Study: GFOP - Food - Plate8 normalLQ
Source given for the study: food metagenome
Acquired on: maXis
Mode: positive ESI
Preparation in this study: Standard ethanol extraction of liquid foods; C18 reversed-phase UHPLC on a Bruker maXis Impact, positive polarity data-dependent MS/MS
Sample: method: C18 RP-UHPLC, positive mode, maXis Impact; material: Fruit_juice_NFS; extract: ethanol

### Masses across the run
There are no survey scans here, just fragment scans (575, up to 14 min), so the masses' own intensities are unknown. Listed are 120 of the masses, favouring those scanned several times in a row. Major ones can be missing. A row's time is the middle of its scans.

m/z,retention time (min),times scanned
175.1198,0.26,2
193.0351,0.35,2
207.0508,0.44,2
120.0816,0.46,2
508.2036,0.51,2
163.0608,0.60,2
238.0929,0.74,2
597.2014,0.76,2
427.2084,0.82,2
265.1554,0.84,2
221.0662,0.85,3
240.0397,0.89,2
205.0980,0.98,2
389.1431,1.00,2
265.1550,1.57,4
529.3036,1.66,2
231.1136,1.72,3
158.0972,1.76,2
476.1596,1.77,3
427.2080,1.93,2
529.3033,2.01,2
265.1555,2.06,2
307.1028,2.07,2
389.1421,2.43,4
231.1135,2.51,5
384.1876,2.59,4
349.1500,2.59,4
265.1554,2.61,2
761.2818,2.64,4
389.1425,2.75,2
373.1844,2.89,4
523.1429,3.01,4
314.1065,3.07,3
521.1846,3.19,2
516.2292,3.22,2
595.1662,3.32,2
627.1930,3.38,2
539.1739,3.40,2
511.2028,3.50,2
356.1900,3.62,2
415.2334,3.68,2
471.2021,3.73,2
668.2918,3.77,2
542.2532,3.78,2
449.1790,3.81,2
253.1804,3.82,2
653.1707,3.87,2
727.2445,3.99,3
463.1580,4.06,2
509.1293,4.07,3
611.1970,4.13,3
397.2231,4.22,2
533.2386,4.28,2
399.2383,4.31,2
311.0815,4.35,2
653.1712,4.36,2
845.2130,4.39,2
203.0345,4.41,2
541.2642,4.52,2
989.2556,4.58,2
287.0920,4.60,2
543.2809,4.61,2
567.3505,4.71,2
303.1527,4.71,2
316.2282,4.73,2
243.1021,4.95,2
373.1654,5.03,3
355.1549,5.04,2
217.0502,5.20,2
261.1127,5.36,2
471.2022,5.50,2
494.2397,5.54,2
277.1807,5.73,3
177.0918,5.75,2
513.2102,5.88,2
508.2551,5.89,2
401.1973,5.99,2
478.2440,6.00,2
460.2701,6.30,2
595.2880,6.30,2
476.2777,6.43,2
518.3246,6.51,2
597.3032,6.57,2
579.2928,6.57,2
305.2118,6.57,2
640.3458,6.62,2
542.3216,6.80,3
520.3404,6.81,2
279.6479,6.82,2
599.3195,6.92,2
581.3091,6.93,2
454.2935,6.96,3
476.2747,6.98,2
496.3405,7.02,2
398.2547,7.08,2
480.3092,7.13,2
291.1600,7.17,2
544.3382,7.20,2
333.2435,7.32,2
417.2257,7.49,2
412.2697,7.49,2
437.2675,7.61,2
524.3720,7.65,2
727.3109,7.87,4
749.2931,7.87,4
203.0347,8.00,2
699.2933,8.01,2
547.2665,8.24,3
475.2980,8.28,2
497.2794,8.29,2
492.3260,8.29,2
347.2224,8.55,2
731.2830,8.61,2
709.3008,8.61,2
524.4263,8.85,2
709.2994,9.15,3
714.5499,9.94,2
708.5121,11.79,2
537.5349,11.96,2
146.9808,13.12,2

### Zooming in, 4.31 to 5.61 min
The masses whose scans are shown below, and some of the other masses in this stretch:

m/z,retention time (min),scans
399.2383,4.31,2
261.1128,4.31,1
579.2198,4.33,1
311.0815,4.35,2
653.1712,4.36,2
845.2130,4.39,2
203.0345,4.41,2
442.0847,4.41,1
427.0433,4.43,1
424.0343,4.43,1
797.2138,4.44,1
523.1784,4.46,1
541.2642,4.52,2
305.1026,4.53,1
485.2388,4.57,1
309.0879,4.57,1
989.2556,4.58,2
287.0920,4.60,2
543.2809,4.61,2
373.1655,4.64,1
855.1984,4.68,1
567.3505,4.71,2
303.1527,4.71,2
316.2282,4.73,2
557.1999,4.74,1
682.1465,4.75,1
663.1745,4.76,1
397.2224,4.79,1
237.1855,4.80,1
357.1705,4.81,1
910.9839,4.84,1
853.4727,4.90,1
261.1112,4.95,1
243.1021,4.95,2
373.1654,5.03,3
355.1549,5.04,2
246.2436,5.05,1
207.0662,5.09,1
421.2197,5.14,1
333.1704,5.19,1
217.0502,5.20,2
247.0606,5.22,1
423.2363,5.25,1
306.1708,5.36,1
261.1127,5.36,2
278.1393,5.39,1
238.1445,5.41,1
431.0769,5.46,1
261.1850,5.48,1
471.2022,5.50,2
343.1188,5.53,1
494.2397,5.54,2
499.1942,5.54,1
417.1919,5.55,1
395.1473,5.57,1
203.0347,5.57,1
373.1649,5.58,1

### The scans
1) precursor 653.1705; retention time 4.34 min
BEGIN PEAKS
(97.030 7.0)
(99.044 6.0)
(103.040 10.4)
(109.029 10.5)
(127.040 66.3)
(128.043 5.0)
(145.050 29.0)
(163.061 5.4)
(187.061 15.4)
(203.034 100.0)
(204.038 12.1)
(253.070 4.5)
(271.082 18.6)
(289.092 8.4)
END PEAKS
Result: The ion is C29H33O17+. Class: Saccharolipids.
Fragment ions: 97.030: C5H5O2+; 99.044: C5H7O2+; 103.040: C4H7O3+; 109.029: C6H5O2+; 127.040: C6H7O3+; 145.050: C6H9O4+; 163.061: C6H11O5+; 187.061: C8H11O5+; 203.034: C11H7O4+; 271.082: C12H15O7+; 289.092: C12H17O8+

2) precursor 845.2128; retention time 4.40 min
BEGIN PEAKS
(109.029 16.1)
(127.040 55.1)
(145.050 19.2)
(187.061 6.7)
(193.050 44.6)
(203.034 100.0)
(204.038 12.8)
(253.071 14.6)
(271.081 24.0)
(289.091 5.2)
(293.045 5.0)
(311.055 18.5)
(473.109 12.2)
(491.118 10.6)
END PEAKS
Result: Low-mass fragments fit 127.040 C6H7O3+, 109.029 C6H5O2+.

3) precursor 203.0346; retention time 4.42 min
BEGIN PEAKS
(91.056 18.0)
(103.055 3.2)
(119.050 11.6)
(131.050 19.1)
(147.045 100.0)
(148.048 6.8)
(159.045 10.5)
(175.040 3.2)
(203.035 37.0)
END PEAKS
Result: The ion is C11H7O4+. Class: Coumarins and derivatives.
Fragment ions: 119.050: C8H7O+ loss of C3O3; 131.050: C9H7O+ loss of C2O3; 147.045: C9H7O2+ loss of C2O2; 159.045: C10H7O2+ loss of CO2; 203.035: precursor

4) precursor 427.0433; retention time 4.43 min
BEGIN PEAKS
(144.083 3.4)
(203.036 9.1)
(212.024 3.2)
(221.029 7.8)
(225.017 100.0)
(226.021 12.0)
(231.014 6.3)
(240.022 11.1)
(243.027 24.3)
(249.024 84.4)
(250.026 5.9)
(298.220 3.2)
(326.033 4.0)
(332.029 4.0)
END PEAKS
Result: The ion is C22H12NaO8+. This ion alone may not settle the call.

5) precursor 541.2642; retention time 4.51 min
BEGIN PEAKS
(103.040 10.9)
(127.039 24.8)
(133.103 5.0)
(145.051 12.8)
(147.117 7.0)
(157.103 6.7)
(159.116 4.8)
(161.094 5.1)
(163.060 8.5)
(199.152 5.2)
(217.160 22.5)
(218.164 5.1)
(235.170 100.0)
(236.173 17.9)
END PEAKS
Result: The ion is C27H41O11+.
Fragment ions: 103.040: C4H7O3+; 127.039: C6H7O3+; 147.117: C11H15+; 163.060: C6H11O5+; 217.160: C15H21O+; 235.170: C15H23O2+

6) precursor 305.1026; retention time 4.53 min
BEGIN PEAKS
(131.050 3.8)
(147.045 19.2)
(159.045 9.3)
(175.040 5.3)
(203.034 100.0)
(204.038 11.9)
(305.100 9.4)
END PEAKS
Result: Oxypeucedanin, C16H16O6, [M+H]+, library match (level 2). SMILES CC(C)(O)C(O)COc1c2ccoc2cc2oc(=O)ccc12. Belongs to Phenylpropanoids and polyketides > Coumarins and derivatives.
Fragment ions: 131.050: C9H7O+; 147.045: C9H7O2+; 159.045: C10H7O2+; 175.040: C10H7O3+; 203.034: C11H7O4+ (piece *Oc1c2ccoc2cc2oc(=O)ccc12); 305.100: precursor

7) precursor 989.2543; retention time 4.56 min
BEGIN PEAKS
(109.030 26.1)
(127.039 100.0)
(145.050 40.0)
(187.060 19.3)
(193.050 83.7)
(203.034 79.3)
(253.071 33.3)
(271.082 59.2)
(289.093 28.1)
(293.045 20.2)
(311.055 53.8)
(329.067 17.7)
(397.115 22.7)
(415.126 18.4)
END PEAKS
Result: Low-mass fragments fit 109.030 C6H5O2+.

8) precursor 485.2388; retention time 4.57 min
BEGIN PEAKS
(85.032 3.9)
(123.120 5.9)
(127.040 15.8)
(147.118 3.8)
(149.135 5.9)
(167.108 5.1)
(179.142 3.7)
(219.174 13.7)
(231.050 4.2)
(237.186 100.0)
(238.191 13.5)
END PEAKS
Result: The ion is C24H37O10+. Class: Prenol lipids.
Fragment ions: 127.040: C6H7O3+; 167.108: C10H15O2+; 237.186: C15H25O2+

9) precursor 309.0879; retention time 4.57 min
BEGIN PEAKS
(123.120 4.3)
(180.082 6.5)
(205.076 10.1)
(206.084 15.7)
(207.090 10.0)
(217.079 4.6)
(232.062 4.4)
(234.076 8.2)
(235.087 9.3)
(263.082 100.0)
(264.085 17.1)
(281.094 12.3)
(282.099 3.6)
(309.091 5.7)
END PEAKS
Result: Likely Flazin, O=C(O)c1cc2c([nH]c3ccccc32)c(-c2ccc(CO)o2)n1 (C17H12N2O4, [M+H]+). Class: Harmala alkaloids.
Chance of each structure for C17H12N2O4 [M+H]+: Flazin, O=C(O)c1cc2c([nH]c3ccccc32)c(-c2ccc(CO)o2)n1 (0.81); not listed (0.19)
Fragment ions: 180.082: C13H10N+; 205.076: C14H9N2+; 206.084: C14H10N2+•; 232.062: C12H10NO4+ loss of C5H3N; 235.087: C15H11N2O+ loss of C2H2O3; 263.082: C16H11N2O2+ loss of CH2O2; 281.094: C16H13N2O3+ loss of CO; 309.091: precursor

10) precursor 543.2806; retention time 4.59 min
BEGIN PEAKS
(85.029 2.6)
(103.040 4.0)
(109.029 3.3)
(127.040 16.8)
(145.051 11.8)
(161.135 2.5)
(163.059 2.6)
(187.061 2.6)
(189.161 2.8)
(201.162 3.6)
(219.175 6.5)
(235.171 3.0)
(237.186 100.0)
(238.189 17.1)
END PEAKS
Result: The ion is C27H43O11+.
Fragment ions: 103.040: C4H7O3+; 127.040: C6H7O3+; 145.051: C6H9O4+; 219.175: C15H23O+; 237.186: C15H25O2+

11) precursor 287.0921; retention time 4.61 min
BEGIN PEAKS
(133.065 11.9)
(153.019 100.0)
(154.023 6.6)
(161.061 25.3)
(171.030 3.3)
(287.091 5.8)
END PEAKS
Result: [M+H]+, C16H14O5, COc1ccc(C2CC(=O)c3c(O)cc(O)cc3O2)cc1, isosakuranetin [level 2]. (Phenylpropanoids and polyketides > Flavonoids).
Fragment ions: 133.065: C9H9O+; 153.019: C7H5O4+; 161.061: C10H9O2+; 287.091: precursor

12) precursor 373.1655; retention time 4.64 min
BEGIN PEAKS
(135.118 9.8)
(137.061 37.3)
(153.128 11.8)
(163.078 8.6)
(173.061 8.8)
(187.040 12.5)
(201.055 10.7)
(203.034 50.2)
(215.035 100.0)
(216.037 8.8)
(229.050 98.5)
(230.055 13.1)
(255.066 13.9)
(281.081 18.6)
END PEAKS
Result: C21H25O6+; most likely C21H24O6 as [M+H]+. No structure assigned.
Chance of each structure for C21H24O6 [M+H]+: CC(=CCOc1c2occc2cc2ccc(=O)oc12)CCC(O)C(C)(C)O (0.26); 6',7'-Dihydroxybergamottin, CC(=CCOc1c2ccoc2cc2oc(=O)ccc12)CCC(O)C(C)(C)O (0.23); not listed (0.51)
Fragment ions: 135.118: C10H15+; 137.061: C8H9O2+; 153.128: C10H17O+; 173.061: C11H9O2+; 187.040: C11H7O3+; 201.055: C12H9O3+; 203.034: C11H7O4+; 215.035: C12H7O4+; 229.050: C13H9O4+; 255.066: C15H11O4+

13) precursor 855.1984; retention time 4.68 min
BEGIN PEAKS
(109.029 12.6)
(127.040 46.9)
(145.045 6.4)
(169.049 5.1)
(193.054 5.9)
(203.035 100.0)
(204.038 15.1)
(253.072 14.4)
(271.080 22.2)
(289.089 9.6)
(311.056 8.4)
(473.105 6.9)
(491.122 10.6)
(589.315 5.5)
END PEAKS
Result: Low-mass fragments fit 127.040 C6H7O3+, 109.029 C6H5O2+.

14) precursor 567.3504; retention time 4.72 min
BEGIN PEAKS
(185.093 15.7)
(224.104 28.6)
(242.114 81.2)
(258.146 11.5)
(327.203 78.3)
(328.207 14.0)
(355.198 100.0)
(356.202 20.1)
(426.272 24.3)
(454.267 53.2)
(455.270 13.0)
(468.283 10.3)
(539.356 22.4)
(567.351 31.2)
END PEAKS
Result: C27H47N6O7+; most likely C27H46N6O7 as [M+H]+. No structure assigned. Class: Carboxylic acids and derivatives.
Chance of each structure for C27H46N6O7 [M+H]+: Cyclo(glycylleucylvalylleucylprolylseryl), CC(C)CC1N=C(O)C(C(C)C)N=C(O)C(CC(C)C)N=C(O)CN=C(O)C(CO)N=C(O)C2CCCN2C1=O (0.09); CCC(C)C1NC(=O)CNC(=O)C(CO)NC(=O)C2CCCN2C(=O)C(C(C)CC)NC(=O)C(C(C)C)NC1=O (in silico) (0.06); not listed (0.85)
Fragment ions: 185.093: C8H13N2O3+; 224.104: C10H14N3O3+; 242.114: C10H16N3O4+; 258.146: C11H20N3O4+; 327.203: C15H27N4O4+; 355.198: C16H27N4O5+; 426.272: C20H36N5O5+; 454.267: C21H36N5O6+; 468.283: C22H38N5O6+ loss of C5H9NO; 539.356: C26H47N6O6+ loss of CO; 567.351: precursor

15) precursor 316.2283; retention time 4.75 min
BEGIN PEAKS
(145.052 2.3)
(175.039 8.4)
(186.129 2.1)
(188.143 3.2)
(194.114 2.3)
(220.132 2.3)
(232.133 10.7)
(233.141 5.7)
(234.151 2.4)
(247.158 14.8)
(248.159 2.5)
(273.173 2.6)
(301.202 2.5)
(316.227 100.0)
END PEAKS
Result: Tentative composition C20H30NO2+. This scan alone may not settle the call.

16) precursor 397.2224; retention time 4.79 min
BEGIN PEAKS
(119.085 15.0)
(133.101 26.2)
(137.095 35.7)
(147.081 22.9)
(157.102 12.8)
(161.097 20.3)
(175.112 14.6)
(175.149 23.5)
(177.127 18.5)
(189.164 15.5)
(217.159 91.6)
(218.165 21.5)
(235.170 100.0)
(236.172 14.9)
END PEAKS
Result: C21H33O7+; most likely C21H32O7 as [M+H]+. No structure assigned.
Fragment ions: 133.101: C10H13+; 147.081: C10H11O+; 157.102: C12H13+; 161.097: C11H13O+; 175.112: C12H15O+; 175.149: C13H19+; 189.164: C14H21+; 217.159: C15H21O+; 235.170: C15H23O2+

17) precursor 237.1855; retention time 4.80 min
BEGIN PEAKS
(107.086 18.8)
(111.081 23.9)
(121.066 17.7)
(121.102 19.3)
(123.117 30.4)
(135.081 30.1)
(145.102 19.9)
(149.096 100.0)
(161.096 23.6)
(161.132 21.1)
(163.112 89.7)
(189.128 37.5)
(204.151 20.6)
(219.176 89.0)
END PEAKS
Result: C15H25O2+; most likely C15H24O2 as [M+H]+. No structure assigned. Class: Prenol lipids.
Fragment ions: 107.086: C8H11+; 111.081: C7H11O+; 121.066: C8H9O+; 121.102: C9H13+; 123.117: C9H15+; 135.081: C9H11O+; 149.096: C10H13O+ loss of C5H12O; 161.132: C12H17+ loss of C3H8O2; 163.112: C11H15O+ loss of C4H10O; 189.128: C13H17O+; 204.151: C14H20O+•; 219.176: C15H23O+ loss of H2O

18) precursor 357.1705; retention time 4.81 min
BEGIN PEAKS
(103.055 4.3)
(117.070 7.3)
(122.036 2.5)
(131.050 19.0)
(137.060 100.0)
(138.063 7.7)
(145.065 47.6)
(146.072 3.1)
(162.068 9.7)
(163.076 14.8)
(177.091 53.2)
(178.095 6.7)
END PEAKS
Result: Likely Hexahydrocurcumin, COc1cc(CCC(=O)CC(O)CCc2ccc(O)c(OC)c2)ccc1O (C21H26O6, [M+H-H2O]+). Class: Diarylheptanoids.
Chance of each structure: Hexahydrocurcumin, COc1cc(CCC(=O)CC(O)CCc2ccc(O)c(OC)c2)ccc1O as [M+H-H2O]+ (0.72); Gingerenone A, COc1cc(CCC=CC(=O)CCc2ccc(O)c(OC)c2)ccc1O as [M+H]+ (0.04); not listed (0.24)
Fragment ions: 103.055: C8H7+; 117.070: C9H9+; 131.050: C9H7O+; 137.060: C8H9O2+ (piece *Cc1ccc(O)c(OC)c1); 145.065: C10H9O+; 163.076: C10H11O2+; 177.091: C11H13O2+

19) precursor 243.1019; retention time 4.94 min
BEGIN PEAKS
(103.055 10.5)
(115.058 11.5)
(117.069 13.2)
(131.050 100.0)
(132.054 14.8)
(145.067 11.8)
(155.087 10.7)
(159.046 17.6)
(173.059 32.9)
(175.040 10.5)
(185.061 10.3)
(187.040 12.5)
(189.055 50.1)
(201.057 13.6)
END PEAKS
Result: The ion is C15H15O3+. Class: Coumarins and derivatives.
Fragment ions: 103.055: C8H7+; 131.050: C9H7O+; 155.087: C12H11+ loss of C3H4O3; 175.040: C10H7O3+ loss of C5H8; 185.061: C12H9O2+ loss of C3H6O; 187.040: C11H7O3+ loss of C4H8; 189.055: C11H9O3+ loss of C4H6; 201.057: C12H9O3+ loss of C3H6

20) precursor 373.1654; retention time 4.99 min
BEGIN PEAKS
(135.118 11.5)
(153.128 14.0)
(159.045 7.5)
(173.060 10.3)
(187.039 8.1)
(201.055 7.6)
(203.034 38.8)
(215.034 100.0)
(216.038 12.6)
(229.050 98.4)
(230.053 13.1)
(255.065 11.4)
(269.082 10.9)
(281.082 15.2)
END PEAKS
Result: C21H25O6+; most likely C21H24O6 as [M+H]+. No structure assigned.
Chance of each structure for C21H24O6 [M+H]+: CC(=CCOc1c2occc2cc2ccc(=O)oc12)CCC(O)C(C)(C)O (0.26); 6',7'-Dihydroxybergamottin, CC(=CCOc1c2ccoc2cc2oc(=O)ccc12)CCC(O)C(C)(C)O (0.23); not listed (0.51)
Fragment ions: 135.118: C10H15+; 153.128: C10H17O+; 159.045: C10H7O2+; 173.060: C11H9O2+; 187.039: C11H7O3+; 201.055: C12H9O3+; 203.034: C11H7O4+; 215.034: C12H7O4+; 229.050: C13H9O4+; 255.065: C15H11O4+; 269.082: C16H13O4+

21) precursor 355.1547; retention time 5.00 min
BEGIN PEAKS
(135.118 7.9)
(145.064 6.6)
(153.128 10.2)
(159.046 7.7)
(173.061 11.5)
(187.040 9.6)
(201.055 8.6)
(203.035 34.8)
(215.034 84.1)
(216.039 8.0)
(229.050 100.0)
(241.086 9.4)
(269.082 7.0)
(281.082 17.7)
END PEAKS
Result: Appears at about the same time as scan 20, and together they fit one molecule, C21H24O6, as [M+H]+ there and [M+H-H2O]+ here. The ion is then C21H23O5+.
Fragment ions: 135.118: C10H15+; 153.128: C10H17O+; 159.046: C10H7O2+; 173.061: C11H9O2+; 187.040: C11H7O3+; 201.055: C12H9O3+; 203.035: C11H7O4+; 215.034: C12H7O4+; 229.050: C13H9O4+; 241.086: C15H13O3+; 269.082: C16H13O4+ loss of C5H10O; 281.082: C17H13O4+ loss of C4H10O

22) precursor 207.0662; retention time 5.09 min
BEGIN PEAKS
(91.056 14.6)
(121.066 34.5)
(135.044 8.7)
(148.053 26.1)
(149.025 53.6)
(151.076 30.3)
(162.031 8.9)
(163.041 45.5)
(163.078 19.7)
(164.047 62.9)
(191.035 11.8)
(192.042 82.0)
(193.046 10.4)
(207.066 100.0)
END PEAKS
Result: Putatively Citropten (C11H10O4, [M+H]+): c1(OC)cc(OC)c2ccc(=O)oc2c1. (Phenylpropanoids and polyketides / Coumarins and derivatives).
Fragment ions: 121.066: C8H9O+ loss of C3H2O3; 135.044: C8H7O2+ loss of C3H4O2; 148.053: C9H8O2+•; 151.076: C9H11O2+ loss of C2O2; 162.031: C9H6O3+•; 163.041: C9H7O3+ loss of C2H4O; 164.047: C9H8O3+•; 191.035: C10H7O4+ loss of CH4; 192.042: C10H8O4+•; 207.066: precursor

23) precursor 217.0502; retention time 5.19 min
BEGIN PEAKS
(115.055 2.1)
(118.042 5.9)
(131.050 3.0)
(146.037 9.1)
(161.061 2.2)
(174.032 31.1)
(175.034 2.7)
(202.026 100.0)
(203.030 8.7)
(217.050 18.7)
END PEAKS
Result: [M+H]+, C12H8O4, COc1c2ccoc2cc2oc(=O)ccc12, Bergapten [level 2] Alternative with the same formula: Isobergaptene (COc1cc2occc2c2oc(=O)ccc12). Belongs to Phenylpropanoids and polyketides > Coumarins and derivatives.
Fragment ions: 115.055: C9H7+; 131.050: C9H7O+ loss of C3H2O3; 161.061: C10H9O2+ loss of C2O2; 174.032: C10H6O3+•; 202.026: C11H6O4+•; 217.050: precursor

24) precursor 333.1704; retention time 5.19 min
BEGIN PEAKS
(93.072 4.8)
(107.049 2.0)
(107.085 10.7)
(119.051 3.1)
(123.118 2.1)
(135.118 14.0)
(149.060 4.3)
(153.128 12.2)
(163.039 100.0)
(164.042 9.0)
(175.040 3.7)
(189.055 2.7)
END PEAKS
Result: [M+H]+ of C19H24O5; best candidate, uncertain: Marmin, CC(=CCOc1ccc2ccc(=O)oc2c1)CCC(O)C(C)(C)O.
Chance of each structure for C19H24O5 [M+H]+: Marmin, CC(=CCOc1ccc2ccc(=O)oc2c1)CCC(O)C(C)(C)O (0.62); not listed (0.38)
Fragment ions: 107.085: C8H11+; 135.118: C10H15+; 149.060: C9H9O2+; 153.128: C10H17O+; 163.039: C9H7O3+

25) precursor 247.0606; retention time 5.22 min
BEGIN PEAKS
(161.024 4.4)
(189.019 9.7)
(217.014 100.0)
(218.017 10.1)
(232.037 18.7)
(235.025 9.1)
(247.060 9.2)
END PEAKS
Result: [M+H]+ of Isopimpinellin (C13H10O5); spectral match. COc1c2ccoc2c(OC)c2oc(=O)ccc12 A positional isomer or stereoisomer could give the same spectrum. Belongs to Phenylpropanoids and polyketides > Coumarins and derivatives.
Fragment ions: 161.024: C9H5O3+ loss of C4H6O2; 232.037: C12H8O5+•; 247.060: precursor

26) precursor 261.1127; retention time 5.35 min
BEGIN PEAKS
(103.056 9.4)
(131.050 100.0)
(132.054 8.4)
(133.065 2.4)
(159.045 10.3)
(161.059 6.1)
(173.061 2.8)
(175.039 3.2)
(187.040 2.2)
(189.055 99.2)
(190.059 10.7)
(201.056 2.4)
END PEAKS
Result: C15H17O4+; most likely C15H16O4 as [M+H]+. No structure assigned. Class: Coumarins and derivatives.
Chance of each structure: Meranzin, COc1ccc2ccc(=O)oc2c1CC(O)C(C)(C)O as [M+H-H2O]+ (0.13); Isomeranzin, COc1ccc2ccc(=O)oc2c1CC(=O)C(C)C as [M+H]+ (0.09); Meranzin, COc1ccc2ccc(=O)oc2c1CC1OC1(C)C as [M+H]+ (0.08); not listed (0.70)
Fragment ions: 103.056: C8H7+; 131.050: C9H7O+; 159.045: C10H7O2+; 189.055: C11H9O3+ loss of C4H8O

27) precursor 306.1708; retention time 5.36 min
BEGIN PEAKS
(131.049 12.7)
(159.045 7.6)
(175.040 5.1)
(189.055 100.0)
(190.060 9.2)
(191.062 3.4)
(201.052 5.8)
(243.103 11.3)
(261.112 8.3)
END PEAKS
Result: The ion is C17H24NO4+. Class: Coumarins and derivatives.
Fragment ions: 131.049: C9H7O+; 159.045: C10H7O2+; 175.040: C10H7O3+; 189.055: C11H9O3+; 243.103: C15H15O3+; 261.112: C15H17O4+ loss of C2H7N

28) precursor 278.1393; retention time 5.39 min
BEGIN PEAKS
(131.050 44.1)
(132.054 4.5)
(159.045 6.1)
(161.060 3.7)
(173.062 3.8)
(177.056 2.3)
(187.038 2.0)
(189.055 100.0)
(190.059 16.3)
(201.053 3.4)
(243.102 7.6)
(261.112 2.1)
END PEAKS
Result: Appears at about the same time as scan 26, and the two masses fit one molecule, C15H16O4, as [M+H]+ there and [M+NH4]+ here. So this ion is probably C15H20NO4+.
Chance of each structure for C15H16O4 [M+NH4]+: Isomeranzin, COc1ccc2ccc(=O)oc2c1CC(=O)C(C)C (0.29); Meranzin, COc1ccc2ccc(=O)oc2c1CC1OC1(C)C (0.07); not listed (0.64)
Fragment ions: 131.050: C9H7O+; 159.045: C10H7O2+; 189.055: C11H9O3+ loss of C4H11NO; 243.102: C15H15O3+ loss of H2O + NH3

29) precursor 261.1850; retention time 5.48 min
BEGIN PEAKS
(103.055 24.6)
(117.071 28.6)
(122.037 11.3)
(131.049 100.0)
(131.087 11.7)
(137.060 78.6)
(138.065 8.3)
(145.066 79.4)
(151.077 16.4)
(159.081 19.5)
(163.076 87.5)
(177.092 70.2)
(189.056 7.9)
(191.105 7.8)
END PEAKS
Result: [M+H-H2O]+ of C17H26O3; a weak lead is Paradol, CCCCCCCC(=O)CCc1ccc(O)c(OC)c1 or something close to it. Class: Phenols.
Chance of each structure for C17H26O3 [M+H-H2O]+: Paradol, CCCCCCCC(=O)CCc1ccc(O)c(OC)c1 (0.39); not listed (0.61)
Fragment ions: 103.055: C8H7+; 122.037: C7H6O2+•; 131.049: C9H7O+; 131.087: C10H11+; 137.060: C8H9O2+; 145.066: C10H9O+; 151.077: C9H11O2+; 159.081: C11H11O+; 163.076: C10H11O2+ loss of C7H14; 177.092: C11H13O2+ loss of C6H12

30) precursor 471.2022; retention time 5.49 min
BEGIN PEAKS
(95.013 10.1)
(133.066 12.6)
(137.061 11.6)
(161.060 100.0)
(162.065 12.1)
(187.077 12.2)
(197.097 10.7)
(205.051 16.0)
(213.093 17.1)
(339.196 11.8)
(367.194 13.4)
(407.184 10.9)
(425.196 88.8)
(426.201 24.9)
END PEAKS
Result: [M+H]+ of C26H30O8. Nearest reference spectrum Limonin, CC1(C)OC2CC(=O)OCC23C1CC(=O)C1(C)C3CCC2(C)C(c3ccoc3)OC(=O)C3OC321; the fit is partial, so an isomer is as likely. (Lipids and lipid-like molecules / Prenol lipids).
Fragment ions: 95.013: C5H3O2+; 133.066: C9H9O+; 161.060: C10H9O2+; 187.077: C12H11O2+; 197.097: C14H13O+; 205.051: C11H9O4+; 213.093: C14H13O2+; 339.196: C22H27O3+; 367.194: C23H27O4+; 425.196: C25H29O6+ loss of CH2O2

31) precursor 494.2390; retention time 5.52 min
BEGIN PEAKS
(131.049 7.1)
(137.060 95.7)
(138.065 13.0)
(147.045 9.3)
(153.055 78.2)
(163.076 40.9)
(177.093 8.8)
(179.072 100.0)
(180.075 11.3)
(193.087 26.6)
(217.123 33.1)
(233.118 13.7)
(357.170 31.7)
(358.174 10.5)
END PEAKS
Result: [M+NH4]+ of C25H32O9; a weak lead is COc1cc(CCC(CC(CCc2cc(O)c(O)c(OC)c2)OC(C)=O)OC(C)=O)ccc1O or something close to it. Class: Diarylheptanoids.
Chance of each structure for C25H32O9 [M+NH4]+: COc1cc(CCC(CC(CCc2cc(O)c(O)c(OC)c2)OC(C)=O)OC(C)=O)ccc1O (0.39); not listed (0.61)
Fragment ions: 131.049: C9H7O+; 137.060: C8H9O2+; 147.045: C9H7O2+; 153.055: C8H9O3+; 163.076: C10H11O2+; 179.072: C10H11O3+; 193.087: C11H13O3+; 217.123: C14H17O2+; 233.118: C14H17O3+; 357.170: C21H25O5+

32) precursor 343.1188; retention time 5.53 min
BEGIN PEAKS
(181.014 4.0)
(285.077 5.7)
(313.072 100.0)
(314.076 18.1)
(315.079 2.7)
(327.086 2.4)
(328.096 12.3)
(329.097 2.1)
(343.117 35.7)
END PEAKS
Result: 6-Demethoxytangeretin, COc1ccc(-c2cc(=O)c3c(OC)cc(OC)c(OC)c3o2)cc1 or a close isomer (C19H18O6, [M+H]+). Class: Flavonoids.
Chance of each structure for C19H18O6 [M+H]+: 6-Demethoxytangeretin, COc1ccc(-c2cc(=O)c3c(OC)cc(OC)c(OC)c3o2)cc1 (0.26); Scutellarein tetramethyl ether, COc1ccc(-c2cc(=O)c3c(OC)c(OC)c(OC)cc3o2)cc1 (0.08); not listed (0.66)
Fragment ions: 285.077: C16H13O5+ loss of C3H6O; 313.072: C17H13O6+ loss of C2H6; 328.096: C18H16O6+•; 343.117: precursor

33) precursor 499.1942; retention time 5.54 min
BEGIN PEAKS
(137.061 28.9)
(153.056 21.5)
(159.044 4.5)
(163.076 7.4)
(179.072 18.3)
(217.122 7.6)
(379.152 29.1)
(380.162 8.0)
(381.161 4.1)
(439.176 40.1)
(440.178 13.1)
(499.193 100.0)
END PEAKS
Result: Elutes with scan 31, and the two masses fit one molecule, C25H32O9, as [M+NH4]+ there and [M+Na]+ here. [M+Na]+ of C25H32O9; best candidate, uncertain: COc1cc(CCC(CC(CCc2cc(O)c(O)c(OC)c2)OC(C)=O)OC(C)=O)ccc1O. Class: Diarylheptanoids.
Chance of each structure for C25H32O9 [M+Na]+: COc1cc(CCC(CC(CCc2cc(O)c(O)c(OC)c2)OC(C)=O)OC(C)=O)ccc1O (0.55); not listed (0.45)
Fragment ions: 137.061: C8H9O2+; 153.056: C8H9O3+; 163.076: C10H11O2+; 179.072: C10H11O3+; 379.152: C21H24NaO5+; 499.193: precursor

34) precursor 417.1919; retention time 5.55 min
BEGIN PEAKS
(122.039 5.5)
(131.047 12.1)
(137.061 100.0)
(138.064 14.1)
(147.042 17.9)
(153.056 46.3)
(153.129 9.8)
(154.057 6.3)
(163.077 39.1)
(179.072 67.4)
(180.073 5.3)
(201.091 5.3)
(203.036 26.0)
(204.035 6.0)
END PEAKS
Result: The ion is C23H29O7+. Class: Diarylheptanoids.
Fragment ions: 137.061: C8H9O2+; 153.056: C8H9O3+; 163.077: C10H11O2+; 179.072: C10H11O3+; 201.091: C13H13O2+

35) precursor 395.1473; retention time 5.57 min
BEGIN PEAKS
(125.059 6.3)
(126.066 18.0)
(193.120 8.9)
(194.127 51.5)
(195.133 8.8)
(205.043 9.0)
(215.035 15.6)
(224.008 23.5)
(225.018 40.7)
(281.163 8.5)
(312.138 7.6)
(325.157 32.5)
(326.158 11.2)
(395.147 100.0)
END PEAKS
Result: The ion is C21H24NaO6+. This ion alone may not settle the call.

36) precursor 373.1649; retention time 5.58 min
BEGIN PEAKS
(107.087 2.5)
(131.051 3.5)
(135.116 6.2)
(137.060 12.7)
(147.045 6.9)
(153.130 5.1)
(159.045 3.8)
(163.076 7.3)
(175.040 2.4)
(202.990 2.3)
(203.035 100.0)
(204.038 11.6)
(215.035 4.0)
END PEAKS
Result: Likely 6',7'-Dihydroxybergamottin, CC(=CCOc1c2ccoc2cc2oc(=O)ccc12)CCC(O)C(C)(C)O (C21H24O6, [M+H]+). Class: Coumarins and derivatives.
Chance of each structure for C21H24O6 [M+H]+: 6',7'-Dihydroxybergamottin, CC(=CCOc1c2ccoc2cc2oc(=O)ccc12)CCC(O)C(C)(C)O (0.71); CC(=CCOc1c2occc2cc2ccc(=O)oc12)CCC(O)C(C)(C)O (0.03); CC(=CCOc1cc(=O)oc2cc3occc3cc12)CCC(O)C(C)(C)O (0.03); not listed (0.23)
Fragment ions: 137.060: C8H9O2+; 147.045: C9H7O2+; 163.076: C10H11O2+; 203.035: C11H7O4+ (piece *Oc1c2ccoc2cc2oc(=O)ccc12); 215.035: C12H7O4+ (piece *COc1c2ccoc2cc2oc(=O)ccc12)

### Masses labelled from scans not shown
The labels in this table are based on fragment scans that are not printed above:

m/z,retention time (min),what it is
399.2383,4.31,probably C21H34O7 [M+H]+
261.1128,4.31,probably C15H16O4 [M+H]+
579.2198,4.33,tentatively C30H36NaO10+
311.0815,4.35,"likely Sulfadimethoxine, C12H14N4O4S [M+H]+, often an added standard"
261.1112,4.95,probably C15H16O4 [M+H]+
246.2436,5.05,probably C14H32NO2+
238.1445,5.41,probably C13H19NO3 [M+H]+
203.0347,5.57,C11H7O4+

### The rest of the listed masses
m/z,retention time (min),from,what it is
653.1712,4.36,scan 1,C29H33O17+
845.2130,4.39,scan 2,not assigned
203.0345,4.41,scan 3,C11H7O4+
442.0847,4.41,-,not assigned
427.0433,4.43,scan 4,probably C22H12NaO8+
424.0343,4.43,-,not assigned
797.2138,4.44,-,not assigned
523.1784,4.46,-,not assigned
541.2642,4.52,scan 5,C27H41O11+
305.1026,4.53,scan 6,"putatively Oxypeucedanin, C16H16O6 [M+H]+"
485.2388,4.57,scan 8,C24H37O10+
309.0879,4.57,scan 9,"likely Flazin, C17H12N2O4 [M+H]+"
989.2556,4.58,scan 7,not assigned
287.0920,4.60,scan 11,"putatively isosakuranetin, C16H14O5 [M+H]+"
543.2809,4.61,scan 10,C27H43O11+
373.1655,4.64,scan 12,probably C21H24O6 [M+H]+
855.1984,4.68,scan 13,not assigned
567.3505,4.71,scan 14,probably C27H46N6O7 [M+H]+
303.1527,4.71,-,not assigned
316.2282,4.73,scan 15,tentatively C20H30NO2+
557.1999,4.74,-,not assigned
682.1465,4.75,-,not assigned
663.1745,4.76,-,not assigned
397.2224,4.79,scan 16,probably C21H32O7 [M+H]+
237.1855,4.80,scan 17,probably C15H24O2 [M+H]+
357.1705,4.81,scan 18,"likely Hexahydrocurcumin, C21H26O6 [M+H-H2O]+"
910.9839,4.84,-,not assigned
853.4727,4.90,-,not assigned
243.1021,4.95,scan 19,C15H15O3+
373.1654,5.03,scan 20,probably C21H24O6 [M+H]+
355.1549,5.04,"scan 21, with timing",probably [M+H-H2O]+ of the molecule that gives 373.1654 (C21H24O6)
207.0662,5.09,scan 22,"putatively Citropten, C11H10O4 [M+H]+"
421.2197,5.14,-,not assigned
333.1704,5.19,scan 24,"tentatively Marmin, C19H24O5 [M+H]+"
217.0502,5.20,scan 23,"putatively Bergapten or an isomer, C12H8O4 [M+H]+"
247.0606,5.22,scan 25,"putatively Isopimpinellin, C13H10O5 [M+H]+"
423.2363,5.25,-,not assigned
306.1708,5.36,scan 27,C17H24NO4+
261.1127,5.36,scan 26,probably C15H16O4 [M+H]+
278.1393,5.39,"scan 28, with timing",probably [M+NH4]+ of the molecule that gives 261.1127 (C15H16O4)
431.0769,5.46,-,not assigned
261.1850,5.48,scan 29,"tentatively Paradol or an isomer, C17H26O3 [M+H-H2O]+"
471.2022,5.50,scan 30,"tentatively Limonin or an isomer, C26H30O8 [M+H]+"
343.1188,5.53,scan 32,"6-Demethoxytangeretin or an isomer, C19H18O6 [M+H]+"
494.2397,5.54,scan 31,"tentatively COc1cc(CCC(CC(CCc2cc(O)c(O)c(OC)c2)OC(C)=O)OC(C)=O)ccc1O or an isomer, C25H32O9 [M+NH4]+"
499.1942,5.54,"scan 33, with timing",probably [M+Na]+ of the molecule that gives 494.2397 (C25H32O9)
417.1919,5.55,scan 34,C23H29O7+
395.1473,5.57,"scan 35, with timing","probably [M+Na]+ of the molecule that gives 373.1649 (likely 6',7'-Dihydroxybergamottin)"
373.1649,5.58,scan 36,"likely 6',7'-Dihydroxybergamottin, C21H24O6 [M+H]+"

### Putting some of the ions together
- At 5.03 min, 2 masses probably come from one molecule, C21H24O6: 373.1654 [M+H]+ and 355.1549 [M+H-H2O]+.
- At 5.36 min, 2 masses probably come from one molecule, C15H16O4: 261.1127 [M+H]+ and 278.1393 [M+NH4]+.
- At 5.54 min, 2 masses probably come from one molecule, tentatively COc1cc(CCC(CC(CCc2cc(O)c(O)c(OC)c2)OC(C)=O)OC(C)=O)ccc1O or an isomer (C25H32O9): 494.2397 [M+NH4]+ and 499.1942 [M+Na]+.
- At 5.58 min, 2 masses probably come from one molecule, likely 6',7'-Dihydroxybergamottin (C21H24O6): 373.1649 [M+H]+ and 395.1473 [M+Na]+.